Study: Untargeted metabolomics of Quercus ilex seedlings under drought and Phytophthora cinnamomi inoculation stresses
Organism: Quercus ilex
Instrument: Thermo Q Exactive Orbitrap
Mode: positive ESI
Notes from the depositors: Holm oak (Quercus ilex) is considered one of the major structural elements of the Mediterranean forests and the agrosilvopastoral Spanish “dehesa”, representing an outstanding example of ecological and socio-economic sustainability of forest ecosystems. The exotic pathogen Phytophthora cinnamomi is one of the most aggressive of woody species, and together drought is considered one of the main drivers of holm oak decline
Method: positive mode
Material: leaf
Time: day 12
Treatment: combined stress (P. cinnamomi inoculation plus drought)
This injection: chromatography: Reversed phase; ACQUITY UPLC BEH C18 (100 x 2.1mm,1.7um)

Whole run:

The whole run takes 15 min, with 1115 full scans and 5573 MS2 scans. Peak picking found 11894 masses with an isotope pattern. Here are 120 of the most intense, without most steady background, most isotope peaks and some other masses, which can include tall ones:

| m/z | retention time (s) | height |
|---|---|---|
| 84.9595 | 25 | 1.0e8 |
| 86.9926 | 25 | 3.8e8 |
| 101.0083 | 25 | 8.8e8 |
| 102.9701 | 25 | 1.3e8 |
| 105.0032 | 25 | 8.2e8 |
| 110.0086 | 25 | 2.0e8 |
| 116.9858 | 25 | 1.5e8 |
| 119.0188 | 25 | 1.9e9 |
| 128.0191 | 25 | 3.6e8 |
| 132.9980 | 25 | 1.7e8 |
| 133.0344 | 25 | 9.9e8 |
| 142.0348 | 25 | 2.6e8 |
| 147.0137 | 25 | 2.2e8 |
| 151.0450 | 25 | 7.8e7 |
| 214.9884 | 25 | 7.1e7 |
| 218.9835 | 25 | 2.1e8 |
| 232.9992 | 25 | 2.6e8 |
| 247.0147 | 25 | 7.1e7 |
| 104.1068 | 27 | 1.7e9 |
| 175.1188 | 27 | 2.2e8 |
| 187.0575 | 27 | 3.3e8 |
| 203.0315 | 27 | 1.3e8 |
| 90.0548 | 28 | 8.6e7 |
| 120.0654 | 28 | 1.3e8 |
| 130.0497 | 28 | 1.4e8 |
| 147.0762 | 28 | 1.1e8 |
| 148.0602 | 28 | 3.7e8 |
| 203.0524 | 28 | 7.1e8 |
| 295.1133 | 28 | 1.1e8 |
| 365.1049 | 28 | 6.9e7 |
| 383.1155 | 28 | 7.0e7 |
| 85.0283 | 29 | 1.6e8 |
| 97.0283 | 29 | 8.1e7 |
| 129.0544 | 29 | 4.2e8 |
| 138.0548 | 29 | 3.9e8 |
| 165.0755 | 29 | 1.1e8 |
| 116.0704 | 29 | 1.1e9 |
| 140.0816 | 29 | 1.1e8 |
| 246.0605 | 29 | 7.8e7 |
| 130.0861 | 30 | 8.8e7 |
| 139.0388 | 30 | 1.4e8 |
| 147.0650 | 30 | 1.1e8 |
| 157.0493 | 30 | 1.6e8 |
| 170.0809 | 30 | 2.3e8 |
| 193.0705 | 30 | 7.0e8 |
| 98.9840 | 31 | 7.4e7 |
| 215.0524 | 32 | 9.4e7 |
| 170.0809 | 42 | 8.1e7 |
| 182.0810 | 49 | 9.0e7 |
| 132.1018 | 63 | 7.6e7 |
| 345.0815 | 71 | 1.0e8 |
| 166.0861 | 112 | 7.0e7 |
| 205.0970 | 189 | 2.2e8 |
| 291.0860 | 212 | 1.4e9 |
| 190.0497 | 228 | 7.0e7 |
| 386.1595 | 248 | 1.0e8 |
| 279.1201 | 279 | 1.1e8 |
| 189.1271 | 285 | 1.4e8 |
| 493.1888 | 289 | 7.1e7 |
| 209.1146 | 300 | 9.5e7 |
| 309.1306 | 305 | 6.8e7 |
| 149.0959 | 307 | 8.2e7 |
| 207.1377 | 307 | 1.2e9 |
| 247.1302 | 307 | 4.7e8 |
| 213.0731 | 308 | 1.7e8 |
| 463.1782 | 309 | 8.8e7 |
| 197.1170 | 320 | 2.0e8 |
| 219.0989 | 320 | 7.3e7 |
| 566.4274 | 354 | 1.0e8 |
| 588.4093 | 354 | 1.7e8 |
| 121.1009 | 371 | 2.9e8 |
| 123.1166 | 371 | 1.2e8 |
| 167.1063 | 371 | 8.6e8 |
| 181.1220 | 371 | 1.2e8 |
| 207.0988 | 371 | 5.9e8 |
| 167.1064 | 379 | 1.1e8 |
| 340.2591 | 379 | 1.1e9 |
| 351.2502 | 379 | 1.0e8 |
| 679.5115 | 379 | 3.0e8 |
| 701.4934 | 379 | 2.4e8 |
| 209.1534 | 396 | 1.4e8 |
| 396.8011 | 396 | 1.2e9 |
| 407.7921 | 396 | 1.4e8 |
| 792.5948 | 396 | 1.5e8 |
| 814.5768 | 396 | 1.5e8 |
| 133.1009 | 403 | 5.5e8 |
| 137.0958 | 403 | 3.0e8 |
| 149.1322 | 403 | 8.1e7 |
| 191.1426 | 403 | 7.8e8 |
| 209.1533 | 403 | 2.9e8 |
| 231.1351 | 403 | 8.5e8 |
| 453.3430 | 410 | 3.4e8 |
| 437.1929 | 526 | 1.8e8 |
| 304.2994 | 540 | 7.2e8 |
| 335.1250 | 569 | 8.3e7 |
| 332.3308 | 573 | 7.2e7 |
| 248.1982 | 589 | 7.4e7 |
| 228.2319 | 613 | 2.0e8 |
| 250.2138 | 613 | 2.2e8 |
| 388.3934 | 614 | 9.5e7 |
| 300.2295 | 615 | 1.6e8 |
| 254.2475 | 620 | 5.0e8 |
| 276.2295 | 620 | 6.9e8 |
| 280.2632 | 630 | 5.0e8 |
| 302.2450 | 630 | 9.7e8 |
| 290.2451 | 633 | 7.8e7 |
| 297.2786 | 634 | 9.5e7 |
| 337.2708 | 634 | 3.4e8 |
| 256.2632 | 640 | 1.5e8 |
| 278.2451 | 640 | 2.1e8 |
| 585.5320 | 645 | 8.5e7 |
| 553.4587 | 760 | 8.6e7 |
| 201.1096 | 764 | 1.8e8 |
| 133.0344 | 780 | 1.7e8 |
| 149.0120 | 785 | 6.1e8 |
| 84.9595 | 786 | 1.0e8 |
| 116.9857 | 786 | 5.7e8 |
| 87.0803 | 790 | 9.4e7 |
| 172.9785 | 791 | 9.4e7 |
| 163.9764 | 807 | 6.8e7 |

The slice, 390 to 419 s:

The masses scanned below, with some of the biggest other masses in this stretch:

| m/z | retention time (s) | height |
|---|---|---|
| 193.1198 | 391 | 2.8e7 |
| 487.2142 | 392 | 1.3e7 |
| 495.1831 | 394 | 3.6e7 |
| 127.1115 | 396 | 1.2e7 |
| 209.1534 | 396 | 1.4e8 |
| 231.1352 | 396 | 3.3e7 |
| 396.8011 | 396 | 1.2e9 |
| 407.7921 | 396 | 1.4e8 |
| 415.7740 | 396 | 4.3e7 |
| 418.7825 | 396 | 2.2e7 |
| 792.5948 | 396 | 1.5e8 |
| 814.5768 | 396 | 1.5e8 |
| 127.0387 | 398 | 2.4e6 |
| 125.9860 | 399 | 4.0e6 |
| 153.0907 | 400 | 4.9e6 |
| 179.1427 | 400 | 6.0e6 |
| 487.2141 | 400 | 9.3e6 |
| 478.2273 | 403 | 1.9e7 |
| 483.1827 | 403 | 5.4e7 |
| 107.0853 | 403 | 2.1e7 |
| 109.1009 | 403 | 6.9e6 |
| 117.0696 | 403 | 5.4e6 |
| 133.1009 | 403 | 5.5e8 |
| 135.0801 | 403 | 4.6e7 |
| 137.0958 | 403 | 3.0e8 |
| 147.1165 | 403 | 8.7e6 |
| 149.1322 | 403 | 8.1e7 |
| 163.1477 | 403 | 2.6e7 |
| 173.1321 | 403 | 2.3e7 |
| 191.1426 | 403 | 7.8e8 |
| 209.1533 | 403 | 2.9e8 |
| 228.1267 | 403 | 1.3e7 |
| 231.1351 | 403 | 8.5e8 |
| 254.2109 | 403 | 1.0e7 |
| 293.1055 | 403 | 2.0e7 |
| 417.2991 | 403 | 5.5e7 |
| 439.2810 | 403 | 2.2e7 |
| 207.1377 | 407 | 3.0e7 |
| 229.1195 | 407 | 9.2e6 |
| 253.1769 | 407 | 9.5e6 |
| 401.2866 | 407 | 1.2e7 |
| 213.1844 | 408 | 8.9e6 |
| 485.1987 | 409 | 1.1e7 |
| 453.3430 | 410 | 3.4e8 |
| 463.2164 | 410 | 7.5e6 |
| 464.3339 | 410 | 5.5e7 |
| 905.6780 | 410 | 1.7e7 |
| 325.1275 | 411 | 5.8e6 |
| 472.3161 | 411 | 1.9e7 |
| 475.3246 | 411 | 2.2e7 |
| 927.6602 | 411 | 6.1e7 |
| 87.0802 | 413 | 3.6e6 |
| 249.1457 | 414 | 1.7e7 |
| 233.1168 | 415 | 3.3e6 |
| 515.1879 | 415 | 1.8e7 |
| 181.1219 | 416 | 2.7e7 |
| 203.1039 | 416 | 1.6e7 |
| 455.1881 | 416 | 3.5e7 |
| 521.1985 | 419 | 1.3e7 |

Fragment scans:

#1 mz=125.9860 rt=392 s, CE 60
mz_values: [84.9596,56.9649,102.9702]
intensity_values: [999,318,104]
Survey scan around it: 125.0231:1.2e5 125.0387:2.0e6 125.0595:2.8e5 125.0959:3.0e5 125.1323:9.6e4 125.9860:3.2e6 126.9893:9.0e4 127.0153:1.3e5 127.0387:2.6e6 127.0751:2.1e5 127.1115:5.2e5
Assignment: Reads as calcium adduct ion (CaC3H4NO2+).

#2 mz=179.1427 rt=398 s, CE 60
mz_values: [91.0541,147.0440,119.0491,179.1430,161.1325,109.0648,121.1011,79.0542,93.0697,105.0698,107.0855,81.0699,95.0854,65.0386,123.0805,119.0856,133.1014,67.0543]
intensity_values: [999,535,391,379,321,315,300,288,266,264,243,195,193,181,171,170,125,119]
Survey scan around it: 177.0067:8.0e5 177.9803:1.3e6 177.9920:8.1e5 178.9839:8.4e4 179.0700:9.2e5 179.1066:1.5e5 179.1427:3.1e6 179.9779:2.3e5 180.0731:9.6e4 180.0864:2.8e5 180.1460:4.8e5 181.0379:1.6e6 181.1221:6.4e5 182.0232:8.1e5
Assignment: Composition C12H19O+; not identified further.
Peak formulas, by exact mass:
65.0386: C5H5+
67.0543: C5H7+
79.0542: C6H7+
81.0699: C6H9+ (loss of C6H10O)
91.0541: C7H7+ (loss of C5H12O)
93.0697: C7H9+ (loss of C5H10O)
95.0854: C7H11+ (loss of C5H8O)
105.0698: C8H9+ (loss of C4H10O)
107.0855: C8H11+ (loss of C4H8O)
109.0648: C7H9O+ (loss of C5H10)
119.0856: C9H11+ (loss of C3H8O)
121.1011: C9H13+ (loss of C3H6O)
123.0805: C8H11O+ (loss of C4H8)
133.1014: C10H13+ (loss of C2H6O)
161.1325: C12H17+ (loss of H2O)
179.1430: C12H19O+ (precursor)

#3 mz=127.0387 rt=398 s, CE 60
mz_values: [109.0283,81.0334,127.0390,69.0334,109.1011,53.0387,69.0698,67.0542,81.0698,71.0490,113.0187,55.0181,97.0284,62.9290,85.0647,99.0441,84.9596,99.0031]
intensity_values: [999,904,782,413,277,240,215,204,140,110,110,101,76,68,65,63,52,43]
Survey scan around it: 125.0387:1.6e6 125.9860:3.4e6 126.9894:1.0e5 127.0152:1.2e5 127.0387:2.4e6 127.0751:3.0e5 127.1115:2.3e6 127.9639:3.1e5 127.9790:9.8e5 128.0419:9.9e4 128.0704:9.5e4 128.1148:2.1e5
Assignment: Composition C6H7O3+; not identified further.
Peak formulas, by exact mass:
53.0387: C4H5+ (loss of C2H2O3)
55.0181: C3H3O+ (loss of C3H4O2)
69.0334: C4H5O+ (loss of C2H2O2)
71.0490: C4H7O+ (loss of C2O2)
81.0334: C5H5O+ (loss of CH2O2)
97.0284: C5H5O2+ (loss of CH2O)
99.0441: C5H7O2+ (loss of CO)
109.0283: C6H5O2+ (loss of H2O)
127.0390: C6H7O3+ (precursor)

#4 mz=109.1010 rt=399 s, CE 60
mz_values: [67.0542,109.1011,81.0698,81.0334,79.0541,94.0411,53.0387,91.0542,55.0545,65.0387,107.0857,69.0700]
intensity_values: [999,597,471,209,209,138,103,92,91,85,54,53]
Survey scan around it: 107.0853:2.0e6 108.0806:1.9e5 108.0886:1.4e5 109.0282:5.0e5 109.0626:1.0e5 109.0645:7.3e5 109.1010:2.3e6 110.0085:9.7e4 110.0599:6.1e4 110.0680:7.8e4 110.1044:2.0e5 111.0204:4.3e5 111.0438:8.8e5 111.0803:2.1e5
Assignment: Composition C8H13+; not identified further.
Peak formulas, by exact mass:
53.0387: C4H5+ (loss of C4H8)
55.0545: C4H7+ (loss of C4H6)
65.0387: C5H5+ (loss of C3H8)
67.0542: C5H7+ (loss of C3H6)
69.0700: C5H9+ (loss of C3H4)
79.0541: C6H7+ (loss of C2H6)
81.0698: C6H9+ (loss of C2H4)
109.1011: C8H13+ (precursor)

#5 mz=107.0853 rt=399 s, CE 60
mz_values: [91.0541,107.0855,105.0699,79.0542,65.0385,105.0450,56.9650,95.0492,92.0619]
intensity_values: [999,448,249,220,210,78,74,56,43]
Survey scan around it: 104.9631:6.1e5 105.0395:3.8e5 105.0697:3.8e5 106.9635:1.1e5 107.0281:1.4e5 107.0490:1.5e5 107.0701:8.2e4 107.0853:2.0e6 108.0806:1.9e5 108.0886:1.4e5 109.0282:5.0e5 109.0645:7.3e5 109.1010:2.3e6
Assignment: Composition C8H11+; not identified further.
Peak formulas, by exact mass:
65.0385: C5H5+ (loss of C3H6)
79.0542: C6H7+ (loss of C2H4)
91.0541: C7H7+ (loss of CH4)
107.0855: C8H11+ (precursor)

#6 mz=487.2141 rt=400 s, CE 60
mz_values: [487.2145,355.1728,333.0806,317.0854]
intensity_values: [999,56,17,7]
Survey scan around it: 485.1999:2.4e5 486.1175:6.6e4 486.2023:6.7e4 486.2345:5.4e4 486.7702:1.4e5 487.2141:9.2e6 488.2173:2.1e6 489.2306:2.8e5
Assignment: Composition C21H36NaO11+; not identified further.
Peak formulas, by exact mass:
333.0806: C13H17O10+
355.1728: C16H28NaO7+
487.2145: C21H36NaO11+ (precursor)

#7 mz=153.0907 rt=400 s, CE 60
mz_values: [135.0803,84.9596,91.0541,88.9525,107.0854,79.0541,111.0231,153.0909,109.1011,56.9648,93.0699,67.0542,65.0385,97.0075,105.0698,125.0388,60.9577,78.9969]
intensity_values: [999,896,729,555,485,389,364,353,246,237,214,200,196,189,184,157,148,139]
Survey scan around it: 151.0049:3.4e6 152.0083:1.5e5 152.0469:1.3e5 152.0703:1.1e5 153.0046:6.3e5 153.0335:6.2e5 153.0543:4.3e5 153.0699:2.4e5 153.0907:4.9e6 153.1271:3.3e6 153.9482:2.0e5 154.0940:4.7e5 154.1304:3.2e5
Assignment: Composition C9H13O2+; not identified further.
Peak formulas, by exact mass:
65.0385: C5H5+ (loss of C4H8O2)
67.0542: C5H7+ (loss of C4H6O2)
79.0541: C6H7+ (loss of C3H6O2)
91.0541: C7H7+ (loss of C2H6O2)
93.0699: C7H9+ (loss of C2H4O2)
105.0698: C8H9+ (loss of CH4O2)
107.0854: C8H11+ (loss of CH2O2)
109.1011: C8H13+ (loss of CO2)
135.0803: C9H11O+ (loss of H2O)
153.0909: C9H13O2+ (precursor)

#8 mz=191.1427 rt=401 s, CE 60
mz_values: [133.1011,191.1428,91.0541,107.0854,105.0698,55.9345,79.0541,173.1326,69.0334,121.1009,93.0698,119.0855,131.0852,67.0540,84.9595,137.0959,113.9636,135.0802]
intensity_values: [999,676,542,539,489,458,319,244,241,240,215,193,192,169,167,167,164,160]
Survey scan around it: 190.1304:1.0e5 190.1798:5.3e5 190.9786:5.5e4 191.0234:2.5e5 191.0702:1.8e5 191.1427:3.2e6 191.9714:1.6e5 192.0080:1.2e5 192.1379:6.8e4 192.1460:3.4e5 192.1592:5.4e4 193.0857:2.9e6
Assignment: Composition C13H19O+; not identified further.
Peak formulas, by exact mass:
67.0540: C5H7+
69.0334: C4H5O+
79.0541: C6H7+
91.0541: C7H7+
93.0698: C7H9+ (loss of C6H10O)
105.0698: C8H9+ (loss of C5H10O)
107.0854: C8H11+ (loss of C5H8O)
119.0855: C9H11+ (loss of C4H8O)
121.1009: C9H13+ (loss of C4H6O)
131.0852: C10H11+ (loss of C3H8O)
133.1011: C10H13+ (loss of C3H6O)
135.0802: C9H11O+ (loss of C4H8)
137.0959: C9H13O+ (loss of C4H6)
173.1326: C13H17+ (loss of H2O)
191.1428: C13H19O+ (precursor)

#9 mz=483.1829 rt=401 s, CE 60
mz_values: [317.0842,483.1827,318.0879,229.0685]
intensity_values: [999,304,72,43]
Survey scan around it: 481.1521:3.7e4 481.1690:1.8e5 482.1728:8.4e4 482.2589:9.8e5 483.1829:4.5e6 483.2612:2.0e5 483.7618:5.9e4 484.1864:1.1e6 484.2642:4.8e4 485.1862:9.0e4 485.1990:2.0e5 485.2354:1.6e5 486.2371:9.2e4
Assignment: Likely formula C21H32O11 ([M+Na]+, ion C21H32NaO11+).
Candidates for C21H32O11 [M+Na]+, with the chance of each:
C=C(C)C1CC=C(C(=O)OC2OC(COC3OCC(O)C(O)C3O)C(O)C(O)C2O)CC1 (16%)
CC1(C)C2CC=C(C(=O)OC3OC(COC4OCC(O)C(O)C4O)C(O)C(O)C3O)C1C2 (4%)
not listed (80%)
Peak formulas, by exact mass:
229.0685: C8H14NaO6+
317.0842: C11H18NaO9+
483.1827: C21H32NaO11+ (precursor)

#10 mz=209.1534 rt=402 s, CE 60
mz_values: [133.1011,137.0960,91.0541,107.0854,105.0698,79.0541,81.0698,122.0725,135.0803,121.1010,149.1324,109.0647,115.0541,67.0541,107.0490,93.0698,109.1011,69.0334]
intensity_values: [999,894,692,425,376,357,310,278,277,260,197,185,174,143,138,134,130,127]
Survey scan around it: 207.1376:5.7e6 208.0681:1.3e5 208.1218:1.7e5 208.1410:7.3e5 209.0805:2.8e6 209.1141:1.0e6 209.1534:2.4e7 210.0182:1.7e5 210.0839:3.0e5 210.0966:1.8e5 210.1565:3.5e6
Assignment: Composition C13H21O2+; not identified further.
Peak formulas, by exact mass:
67.0541: C5H7+
69.0334: C4H5O+
79.0541: C6H7+
81.0698: C6H9+
91.0541: C7H7+
93.0698: C7H9+
105.0698: C8H9+
107.0490: C7H7O+
107.0854: C8H11+
109.0647: C7H9O+
109.1011: C8H13+
121.1010: C9H13+ (loss of C4H8O2)
122.0725: C8H10O+•
133.1011: C10H13+ (loss of C3H8O2)
135.0803: C9H11O+ (loss of C4H10O)
137.0960: C9H13O+ (loss of C4H8O)
149.1324: C11H17+ (loss of C2H4O2)

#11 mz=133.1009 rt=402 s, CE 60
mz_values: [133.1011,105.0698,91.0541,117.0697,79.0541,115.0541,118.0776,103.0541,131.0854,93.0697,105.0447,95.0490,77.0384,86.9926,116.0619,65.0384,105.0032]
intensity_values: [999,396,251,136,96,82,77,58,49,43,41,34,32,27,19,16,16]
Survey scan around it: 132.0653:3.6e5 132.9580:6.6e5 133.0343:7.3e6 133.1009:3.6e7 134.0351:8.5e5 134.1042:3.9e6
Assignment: Elutes with scan 8, whose fragments include this mass, so it may be a piece broken off in the ion source. Going by this scan only: Composition C10H13+; not identified further. Class: Benzene and substituted derivatives.
Peak formulas, by exact mass:
65.0384: C5H5+ (loss of C5H8)
77.0384: C6H5+ (loss of C4H8)
79.0541: C6H7+ (loss of C4H6)
91.0541: C7H7+ (loss of C3H6)
93.0697: C7H9+ (loss of C3H4)
103.0541: C8H7+ (loss of C2H6)
105.0698: C8H9+ (loss of C2H4)
117.0697: C9H9+ (loss of CH4)
118.0776: C9H10+•
133.1011: C10H13+ (precursor)

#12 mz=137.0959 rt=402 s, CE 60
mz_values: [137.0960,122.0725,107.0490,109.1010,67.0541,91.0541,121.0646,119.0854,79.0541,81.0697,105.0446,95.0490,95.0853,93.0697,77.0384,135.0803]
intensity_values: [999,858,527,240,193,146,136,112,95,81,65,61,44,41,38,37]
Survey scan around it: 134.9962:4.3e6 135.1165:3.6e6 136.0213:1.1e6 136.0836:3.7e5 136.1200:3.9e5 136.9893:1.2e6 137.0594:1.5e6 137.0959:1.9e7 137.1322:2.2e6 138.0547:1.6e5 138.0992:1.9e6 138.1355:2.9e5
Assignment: Elutes with scan 8, whose fragments include this mass, so it may be a piece formed before the scan. From this scan alone: Composition C9H13O+; not identified further.
Peak formulas, by exact mass:
67.0541: C5H7+ (loss of C4H6O)
77.0384: C6H5+ (loss of C3H8O)
79.0541: C6H7+ (loss of C3H6O)
81.0697: C6H9+ (loss of C3H4O)
91.0541: C7H7+ (loss of C2H6O)
93.0697: C7H9+ (loss of C2H4O)
95.0490: C6H7O+ (loss of C3H6)
95.0853: C7H11+ (loss of C2H2O)
107.0490: C7H7O+ (loss of C2H6)
109.1010: C8H13+ (loss of CO)
119.0854: C9H11+ (loss of H2O)
121.0646: C8H9O+ (loss of CH4)
122.0725: C8H10O+•
137.0960: C9H13O+ (precursor)

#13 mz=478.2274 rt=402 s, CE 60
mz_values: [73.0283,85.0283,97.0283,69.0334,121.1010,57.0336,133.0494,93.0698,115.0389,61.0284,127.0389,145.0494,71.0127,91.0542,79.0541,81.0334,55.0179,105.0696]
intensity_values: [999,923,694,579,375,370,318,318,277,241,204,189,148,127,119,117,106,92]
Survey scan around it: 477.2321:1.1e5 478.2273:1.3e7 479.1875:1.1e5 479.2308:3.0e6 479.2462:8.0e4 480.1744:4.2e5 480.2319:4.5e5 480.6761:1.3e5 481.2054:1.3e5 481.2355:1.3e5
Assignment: Appears at about the same time as scan 9, and together they fit one molecule, C21H32O11, as [M+Na]+ there and [M+NH4]+ here. That would make the ion C21H36NO11+.
Peak formulas, by exact mass:
55.0179: C3H3O+
57.0336: C3H5O+
61.0284: C2H5O2+
69.0334: C4H5O+
71.0127: C3H3O2+
73.0283: C3H5O2+
79.0541: C6H7+
81.0334: C5H5O+
85.0283: C4H5O2+
91.0542: C7H7+
93.0698: C7H9+
97.0283: C5H5O2+
105.0696: C8H9+
115.0389: C5H7O3+
127.0389: C6H7O3+

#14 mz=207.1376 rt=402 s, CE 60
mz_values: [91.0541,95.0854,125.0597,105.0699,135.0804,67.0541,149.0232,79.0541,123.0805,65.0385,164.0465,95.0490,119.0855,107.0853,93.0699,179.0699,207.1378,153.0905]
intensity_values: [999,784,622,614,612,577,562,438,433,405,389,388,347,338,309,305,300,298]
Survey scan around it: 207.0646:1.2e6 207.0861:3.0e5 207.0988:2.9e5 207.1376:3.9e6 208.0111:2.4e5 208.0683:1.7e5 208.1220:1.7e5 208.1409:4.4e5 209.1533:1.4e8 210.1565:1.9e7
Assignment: Composition C13H19O2+; not identified further.
Peak formulas, by exact mass:
65.0385: C5H5+
67.0541: C5H7+
79.0541: C6H7+
91.0541: C7H7+
93.0699: C7H9+
95.0490: C6H7O+
95.0854: C7H11+
105.0699: C8H9+
107.0853: C8H11+
119.0855: C9H11+ (loss of C4H8O2)
123.0805: C8H11O+ (loss of C5H8O)
125.0597: C7H9O2+ (loss of C6H10)
135.0804: C9H11O+ (loss of C4H8O)
153.0905: C9H13O2+ (loss of C4H6)
207.1378: C13H19O2+ (precursor)

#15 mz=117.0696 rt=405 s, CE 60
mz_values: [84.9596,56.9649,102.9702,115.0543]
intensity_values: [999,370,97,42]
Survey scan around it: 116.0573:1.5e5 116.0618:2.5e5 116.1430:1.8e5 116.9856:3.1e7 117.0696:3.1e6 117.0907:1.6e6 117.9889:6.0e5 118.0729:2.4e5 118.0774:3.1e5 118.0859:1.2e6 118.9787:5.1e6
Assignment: Composition C9H9+; not identified further. Possibly formed in the source. Much of the strong signal is not assigned to this ion. The spectrum may be mixed.

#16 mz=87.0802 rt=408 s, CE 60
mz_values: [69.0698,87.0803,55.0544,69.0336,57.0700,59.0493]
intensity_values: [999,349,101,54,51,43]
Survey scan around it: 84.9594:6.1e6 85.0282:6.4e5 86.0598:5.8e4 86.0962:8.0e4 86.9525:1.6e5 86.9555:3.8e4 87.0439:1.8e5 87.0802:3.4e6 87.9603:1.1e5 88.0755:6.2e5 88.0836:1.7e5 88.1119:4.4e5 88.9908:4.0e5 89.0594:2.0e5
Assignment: Likely formula C5H10O ([M+H]+, ion C5H11O+).
Candidates for C5H10O [M+H]+, with the chance of each:
Cyclopentanol, OC1CCCC1 (25%)
2-Methyltetrahydrofuran, CC1CCCO1 (5%)
Isoprenol, C=C(C)CCO (4%)
Tetrahydropyran, C1CCOCC1 (3%)
not listed (63%)
Peak formulas, by exact mass:
55.0544: C4H7+ (loss of CH4O)
57.0700: C4H9+ (loss of CH2O)
59.0493: C3H7O+ (loss of C2H4)
69.0698: C5H9+ (loss of H2O)
87.0803: C5H11O+ (precursor)

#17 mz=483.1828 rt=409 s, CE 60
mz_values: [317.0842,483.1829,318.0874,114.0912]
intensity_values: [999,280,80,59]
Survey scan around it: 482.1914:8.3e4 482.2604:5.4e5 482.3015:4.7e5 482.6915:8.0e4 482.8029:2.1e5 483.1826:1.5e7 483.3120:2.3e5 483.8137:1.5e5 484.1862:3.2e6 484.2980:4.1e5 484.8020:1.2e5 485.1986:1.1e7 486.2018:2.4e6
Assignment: Likely formula C21H32O11 ([M+Na]+, ion C21H32NaO11+).
Candidates for C21H32O11 [M+Na]+, with the chance of each:
C=C(C)C1CC=C(C(=O)OC2OC(COC3OCC(O)C(O)C3O)C(O)C(O)C2O)CC1 (16%)
CC1(C)C2CC=C(C(=O)OC3OC(COC4OCC(O)C(O)C4O)C(O)C(O)C3O)C1C2 (4%)
not listed (80%)
Peak formulas, by exact mass:
317.0842: C11H18NaO9+
483.1829: C21H32NaO11+ (precursor)

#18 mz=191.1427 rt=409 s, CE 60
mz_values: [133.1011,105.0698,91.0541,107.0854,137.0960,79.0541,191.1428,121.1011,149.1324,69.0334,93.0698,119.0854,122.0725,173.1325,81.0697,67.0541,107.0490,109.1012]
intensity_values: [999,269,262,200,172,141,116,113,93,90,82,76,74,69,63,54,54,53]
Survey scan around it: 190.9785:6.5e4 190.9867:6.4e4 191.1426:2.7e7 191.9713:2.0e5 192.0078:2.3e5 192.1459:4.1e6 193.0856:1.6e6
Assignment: Appears at about the same time as scan 10, and together they fit one molecule, C13H20O2, as [M+H]+ there and [M+H-H2O]+ here. That would make the ion C13H19O+.
Peak formulas, by exact mass:
67.0541: C5H7+
69.0334: C4H5O+
79.0541: C6H7+
81.0697: C6H9+
91.0541: C7H7+
93.0698: C7H9+ (loss of C6H10O)
105.0698: C8H9+ (loss of C5H10O)
107.0490: C7H7O+ (loss of C6H12)
107.0854: C8H11+ (loss of C5H8O)
109.1012: C8H13+ (loss of C5H6O)
119.0854: C9H11+ (loss of C4H8O)
121.1011: C9H13+ (loss of C4H6O)
133.1011: C10H13+ (loss of C3H6O)
137.0960: C9H13O+ (loss of C4H6)
149.1324: C11H17+ (loss of C2H2O)
173.1325: C13H17+ (loss of H2O)
191.1428: C13H19O+ (precursor)

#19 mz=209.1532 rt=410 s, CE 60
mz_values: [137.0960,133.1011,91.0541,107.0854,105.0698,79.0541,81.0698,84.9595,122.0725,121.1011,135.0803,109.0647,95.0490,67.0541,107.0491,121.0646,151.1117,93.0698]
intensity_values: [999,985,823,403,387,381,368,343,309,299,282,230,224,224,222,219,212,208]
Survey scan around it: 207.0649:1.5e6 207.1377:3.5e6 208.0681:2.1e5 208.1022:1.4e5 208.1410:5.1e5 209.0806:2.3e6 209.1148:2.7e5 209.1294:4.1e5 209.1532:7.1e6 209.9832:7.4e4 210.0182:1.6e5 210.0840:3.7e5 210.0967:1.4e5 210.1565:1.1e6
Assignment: Composition C13H21O2+; not identified further.
Peak formulas, by exact mass:
67.0541: C5H7+
79.0541: C6H7+
81.0698: C6H9+
91.0541: C7H7+
93.0698: C7H9+
95.0490: C6H7O+
105.0698: C8H9+
107.0491: C7H7O+
107.0854: C8H11+
109.0647: C7H9O+
121.0646: C8H9O+ (loss of C5H12O)
121.1011: C9H13+ (loss of C4H8O2)
122.0725: C8H10O+•
133.1011: C10H13+ (loss of C3H8O2)
135.0803: C9H11O+ (loss of C4H10O)
137.0960: C9H13O+ (loss of C4H8O)
151.1117: C10H15O+ (loss of C3H6O)

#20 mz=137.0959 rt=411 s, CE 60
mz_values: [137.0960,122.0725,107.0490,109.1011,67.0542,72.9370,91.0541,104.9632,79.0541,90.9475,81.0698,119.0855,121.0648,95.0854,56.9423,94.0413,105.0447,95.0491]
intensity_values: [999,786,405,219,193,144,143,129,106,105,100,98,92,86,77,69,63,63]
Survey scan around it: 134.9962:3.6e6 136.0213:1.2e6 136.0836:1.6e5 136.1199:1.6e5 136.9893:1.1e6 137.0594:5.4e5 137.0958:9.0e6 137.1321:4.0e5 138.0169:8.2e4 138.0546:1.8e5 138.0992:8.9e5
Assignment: Appears at about the same time as scan 8, whose fragments include this mass, so it may be a piece formed before the scan. Going by this scan only: Composition C9H13O+; not identified further.
Peak formulas, by exact mass:
67.0542: C5H7+ (loss of C4H6O)
79.0541: C6H7+ (loss of C3H6O)
81.0698: C6H9+ (loss of C3H4O)
91.0541: C7H7+ (loss of C2H6O)
95.0491: C6H7O+ (loss of C3H6)
95.0854: C7H11+ (loss of C2H2O)
107.0490: C7H7O+ (loss of C2H6)
109.1011: C8H13+ (loss of CO)
119.0855: C9H11+ (loss of H2O)
121.0648: C8H9O+ (loss of CH4)
122.0725: C8H10O+•
137.0960: C9H13O+ (precursor)

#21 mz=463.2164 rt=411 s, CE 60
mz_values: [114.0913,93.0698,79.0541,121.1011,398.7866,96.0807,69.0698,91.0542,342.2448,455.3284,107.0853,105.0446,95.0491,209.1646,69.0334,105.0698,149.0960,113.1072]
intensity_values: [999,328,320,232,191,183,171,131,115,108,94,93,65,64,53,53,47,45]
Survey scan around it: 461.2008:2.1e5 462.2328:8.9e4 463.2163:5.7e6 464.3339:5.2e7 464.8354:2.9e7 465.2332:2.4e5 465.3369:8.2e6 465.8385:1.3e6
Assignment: Composition C21H35O11+; not identified further. A better scan would help confirm this. Much of the strong signal is not assigned to this ion.

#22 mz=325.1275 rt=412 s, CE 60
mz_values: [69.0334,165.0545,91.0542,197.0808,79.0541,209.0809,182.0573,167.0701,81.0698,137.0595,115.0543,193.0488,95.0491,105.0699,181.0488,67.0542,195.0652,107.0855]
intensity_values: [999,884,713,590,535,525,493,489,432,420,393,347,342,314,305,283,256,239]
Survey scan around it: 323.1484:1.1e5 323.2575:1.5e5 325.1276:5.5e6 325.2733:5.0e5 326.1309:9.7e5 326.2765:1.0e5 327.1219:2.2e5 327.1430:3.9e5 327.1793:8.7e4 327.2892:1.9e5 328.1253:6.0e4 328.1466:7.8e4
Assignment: Likely formula C16H20O7 ([M+H]+, ion C16H21O7+).
Peak formulas, by exact mass:
67.0542: C5H7+
69.0334: C4H5O+
79.0541: C6H7+
81.0698: C6H9+
91.0542: C7H7+
95.0491: C6H7O+
105.0699: C8H9+
107.0855: C8H11+
115.0543: C9H7+
137.0595: C8H9O2+
165.0545: C9H9O3+
167.0701: C9H11O3+
181.0488: C9H9O4+
182.0573: C9H10O4+•
193.0488: C10H9O4+
195.0652: C10H11O4+
197.0808: C10H13O4+
209.0809: C11H13O4+

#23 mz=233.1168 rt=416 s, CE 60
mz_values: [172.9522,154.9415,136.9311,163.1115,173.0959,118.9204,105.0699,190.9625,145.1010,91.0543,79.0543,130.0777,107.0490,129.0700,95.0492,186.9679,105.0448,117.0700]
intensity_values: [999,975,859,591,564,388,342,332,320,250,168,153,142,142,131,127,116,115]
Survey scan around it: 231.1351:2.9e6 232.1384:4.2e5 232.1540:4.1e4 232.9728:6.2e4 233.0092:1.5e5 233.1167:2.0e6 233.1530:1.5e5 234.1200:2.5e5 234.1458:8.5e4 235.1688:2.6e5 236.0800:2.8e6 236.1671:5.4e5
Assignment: Ion formula probably C14H17O3+. Much of the strong signal is not assigned to this ion.

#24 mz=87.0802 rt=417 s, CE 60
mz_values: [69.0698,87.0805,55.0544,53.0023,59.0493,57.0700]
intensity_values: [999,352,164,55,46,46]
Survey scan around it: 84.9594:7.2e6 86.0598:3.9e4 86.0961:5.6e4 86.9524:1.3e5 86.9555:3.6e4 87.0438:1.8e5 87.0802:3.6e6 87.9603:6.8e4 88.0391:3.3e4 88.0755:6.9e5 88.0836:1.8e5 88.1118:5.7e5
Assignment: Likely formula C5H10O ([M+H]+, ion C5H11O+).
Candidates for C5H10O [M+H]+, with the chance of each:
Cyclopentanol, OC1CCCC1 (25%)
2-Methyltetrahydrofuran, CC1CCCO1 (5%)
Isoprenol, C=C(C)CCO (4%)
Tetrahydropyran, C1CCOCC1 (3%)
not listed (63%)
Peak formulas, by exact mass:
55.0544: C4H7+ (loss of CH4O)
57.0700: C4H9+ (loss of CH2O)
59.0493: C3H7O+ (loss of C2H4)
69.0698: C5H9+ (loss of H2O)
87.0805: C5H11O+ (precursor)

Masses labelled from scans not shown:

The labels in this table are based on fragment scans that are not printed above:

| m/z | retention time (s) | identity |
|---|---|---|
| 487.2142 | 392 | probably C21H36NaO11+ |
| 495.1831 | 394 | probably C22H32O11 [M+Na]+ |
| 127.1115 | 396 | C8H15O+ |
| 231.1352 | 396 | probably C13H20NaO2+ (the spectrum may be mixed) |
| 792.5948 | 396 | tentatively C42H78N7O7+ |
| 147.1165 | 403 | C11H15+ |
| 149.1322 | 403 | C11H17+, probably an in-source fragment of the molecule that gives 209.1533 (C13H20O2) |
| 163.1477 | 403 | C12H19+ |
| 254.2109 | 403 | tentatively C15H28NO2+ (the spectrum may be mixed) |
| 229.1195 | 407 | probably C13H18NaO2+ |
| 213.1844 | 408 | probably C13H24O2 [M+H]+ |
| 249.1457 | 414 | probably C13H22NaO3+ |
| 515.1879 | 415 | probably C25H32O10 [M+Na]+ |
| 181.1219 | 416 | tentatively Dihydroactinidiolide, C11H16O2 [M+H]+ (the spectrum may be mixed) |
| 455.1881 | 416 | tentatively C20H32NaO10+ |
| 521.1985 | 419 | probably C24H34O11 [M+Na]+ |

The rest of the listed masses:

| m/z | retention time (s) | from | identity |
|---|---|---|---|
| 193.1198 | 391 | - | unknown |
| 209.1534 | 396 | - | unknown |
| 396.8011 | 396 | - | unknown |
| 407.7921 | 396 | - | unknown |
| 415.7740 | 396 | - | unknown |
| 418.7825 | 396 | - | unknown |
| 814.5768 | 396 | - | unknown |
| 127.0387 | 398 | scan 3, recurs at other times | C6H7O3+ (perhaps background, or a peak's tail) |
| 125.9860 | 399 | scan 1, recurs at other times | probably a calcium adduct ion (perhaps background, or a peak's tail) |
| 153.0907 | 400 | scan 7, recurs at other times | C9H13O2+ (perhaps background, or a peak's tail) |
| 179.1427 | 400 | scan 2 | C12H19O+ |
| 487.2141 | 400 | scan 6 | C21H36NaO11+ |
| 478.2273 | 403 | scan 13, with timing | probably [M+NH4]+ of the molecule that gives 483.1827 (C21H32O11) |
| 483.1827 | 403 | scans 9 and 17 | probably C21H32O11 [M+Na]+ |
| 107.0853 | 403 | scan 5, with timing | C8H11+, probably an in-source fragment of the molecule that gives 209.1533 (C13H20O2) |
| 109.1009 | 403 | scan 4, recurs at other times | C8H13+ (perhaps background, or a peak's tail) |
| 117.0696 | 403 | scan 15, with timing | C9H9+, probably an in-source fragment of the molecule that gives 133.1009 (C10H13+) |
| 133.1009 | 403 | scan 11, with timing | C10H13+, probably an in-source fragment of the molecule that gives 209.1533 (C13H20O2) |
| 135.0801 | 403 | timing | probably an in-source fragment of the molecule that gives 209.1533 (C13H20O2) |
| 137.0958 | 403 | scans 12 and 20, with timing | C9H13O+, probably an in-source fragment of the molecule that gives 209.1533 (C13H20O2) |
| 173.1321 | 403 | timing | probably [M+H-2H2O]+ of the molecule that gives 209.1533 (C13H20O2) |
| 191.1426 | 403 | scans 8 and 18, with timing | probably [M+H-H2O]+ of the molecule that gives 209.1533 (C13H20O2) |
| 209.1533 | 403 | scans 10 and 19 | C13H21O2+, which with 231.1351, 191.1426, 173.1321, 417.2991, 439.2810, 107.0853, 133.1009, 135.0801, 137.0958 and 149.1322 fits [M+H]+ of C13H20O2 |
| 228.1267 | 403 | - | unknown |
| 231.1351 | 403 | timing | probably [M+Na]+ of the molecule that gives 209.1533 (C13H20O2) |
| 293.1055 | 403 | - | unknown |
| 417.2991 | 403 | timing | probably [2M+H]+ of the molecule that gives 209.1533 (C13H20O2) |
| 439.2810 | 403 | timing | probably [2M+Na]+ of the molecule that gives 209.1533 (C13H20O2) |
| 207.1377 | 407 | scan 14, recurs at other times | C13H19O2+ (perhaps background, or a peak's tail) |
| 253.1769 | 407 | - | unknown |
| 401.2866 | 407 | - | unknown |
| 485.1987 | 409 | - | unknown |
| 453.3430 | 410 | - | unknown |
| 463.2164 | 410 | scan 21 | probably C21H35O11+ (the spectrum may be mixed) |
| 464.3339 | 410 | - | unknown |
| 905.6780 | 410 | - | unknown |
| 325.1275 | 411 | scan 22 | probably C16H20O7 [M+H]+ |
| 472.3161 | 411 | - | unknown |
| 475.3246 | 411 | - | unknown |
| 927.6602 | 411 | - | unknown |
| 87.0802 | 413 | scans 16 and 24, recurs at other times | probably C5H10O [M+H]+ (perhaps background, or a peak's tail) |
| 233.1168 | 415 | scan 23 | tentatively C14H17O3+ (the spectrum may be mixed) |
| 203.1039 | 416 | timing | probably [M+Na]+ of the molecule that gives 181.1219 (tentatively Dihydroactinidiolide) |

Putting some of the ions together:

- At 403 s, 2 masses probably come from one molecule, C21H32O11: 483.1827 [M+Na]+ and 478.2273 [M+NH4]+.
- At 403 s, 11 masses probably come from one molecule, C13H20O2: 209.1533 [M+H]+, 231.1351 [M+Na]+, 191.1426 [M+H-H2O]+, 173.1321 [M+H-2H2O]+, 417.2991 [2M+H]+, 439.2810 [2M+Na]+, 107.0853 fragment, 133.1009 fragment, 135.0801 fragment, 137.0958 fragment and 149.1322 fragment.
- At 416 s, 2 masses probably come from one molecule, tentatively Dihydroactinidiolide (C11H16O2): 181.1219 [M+H]+ and 203.1039 [M+Na]+.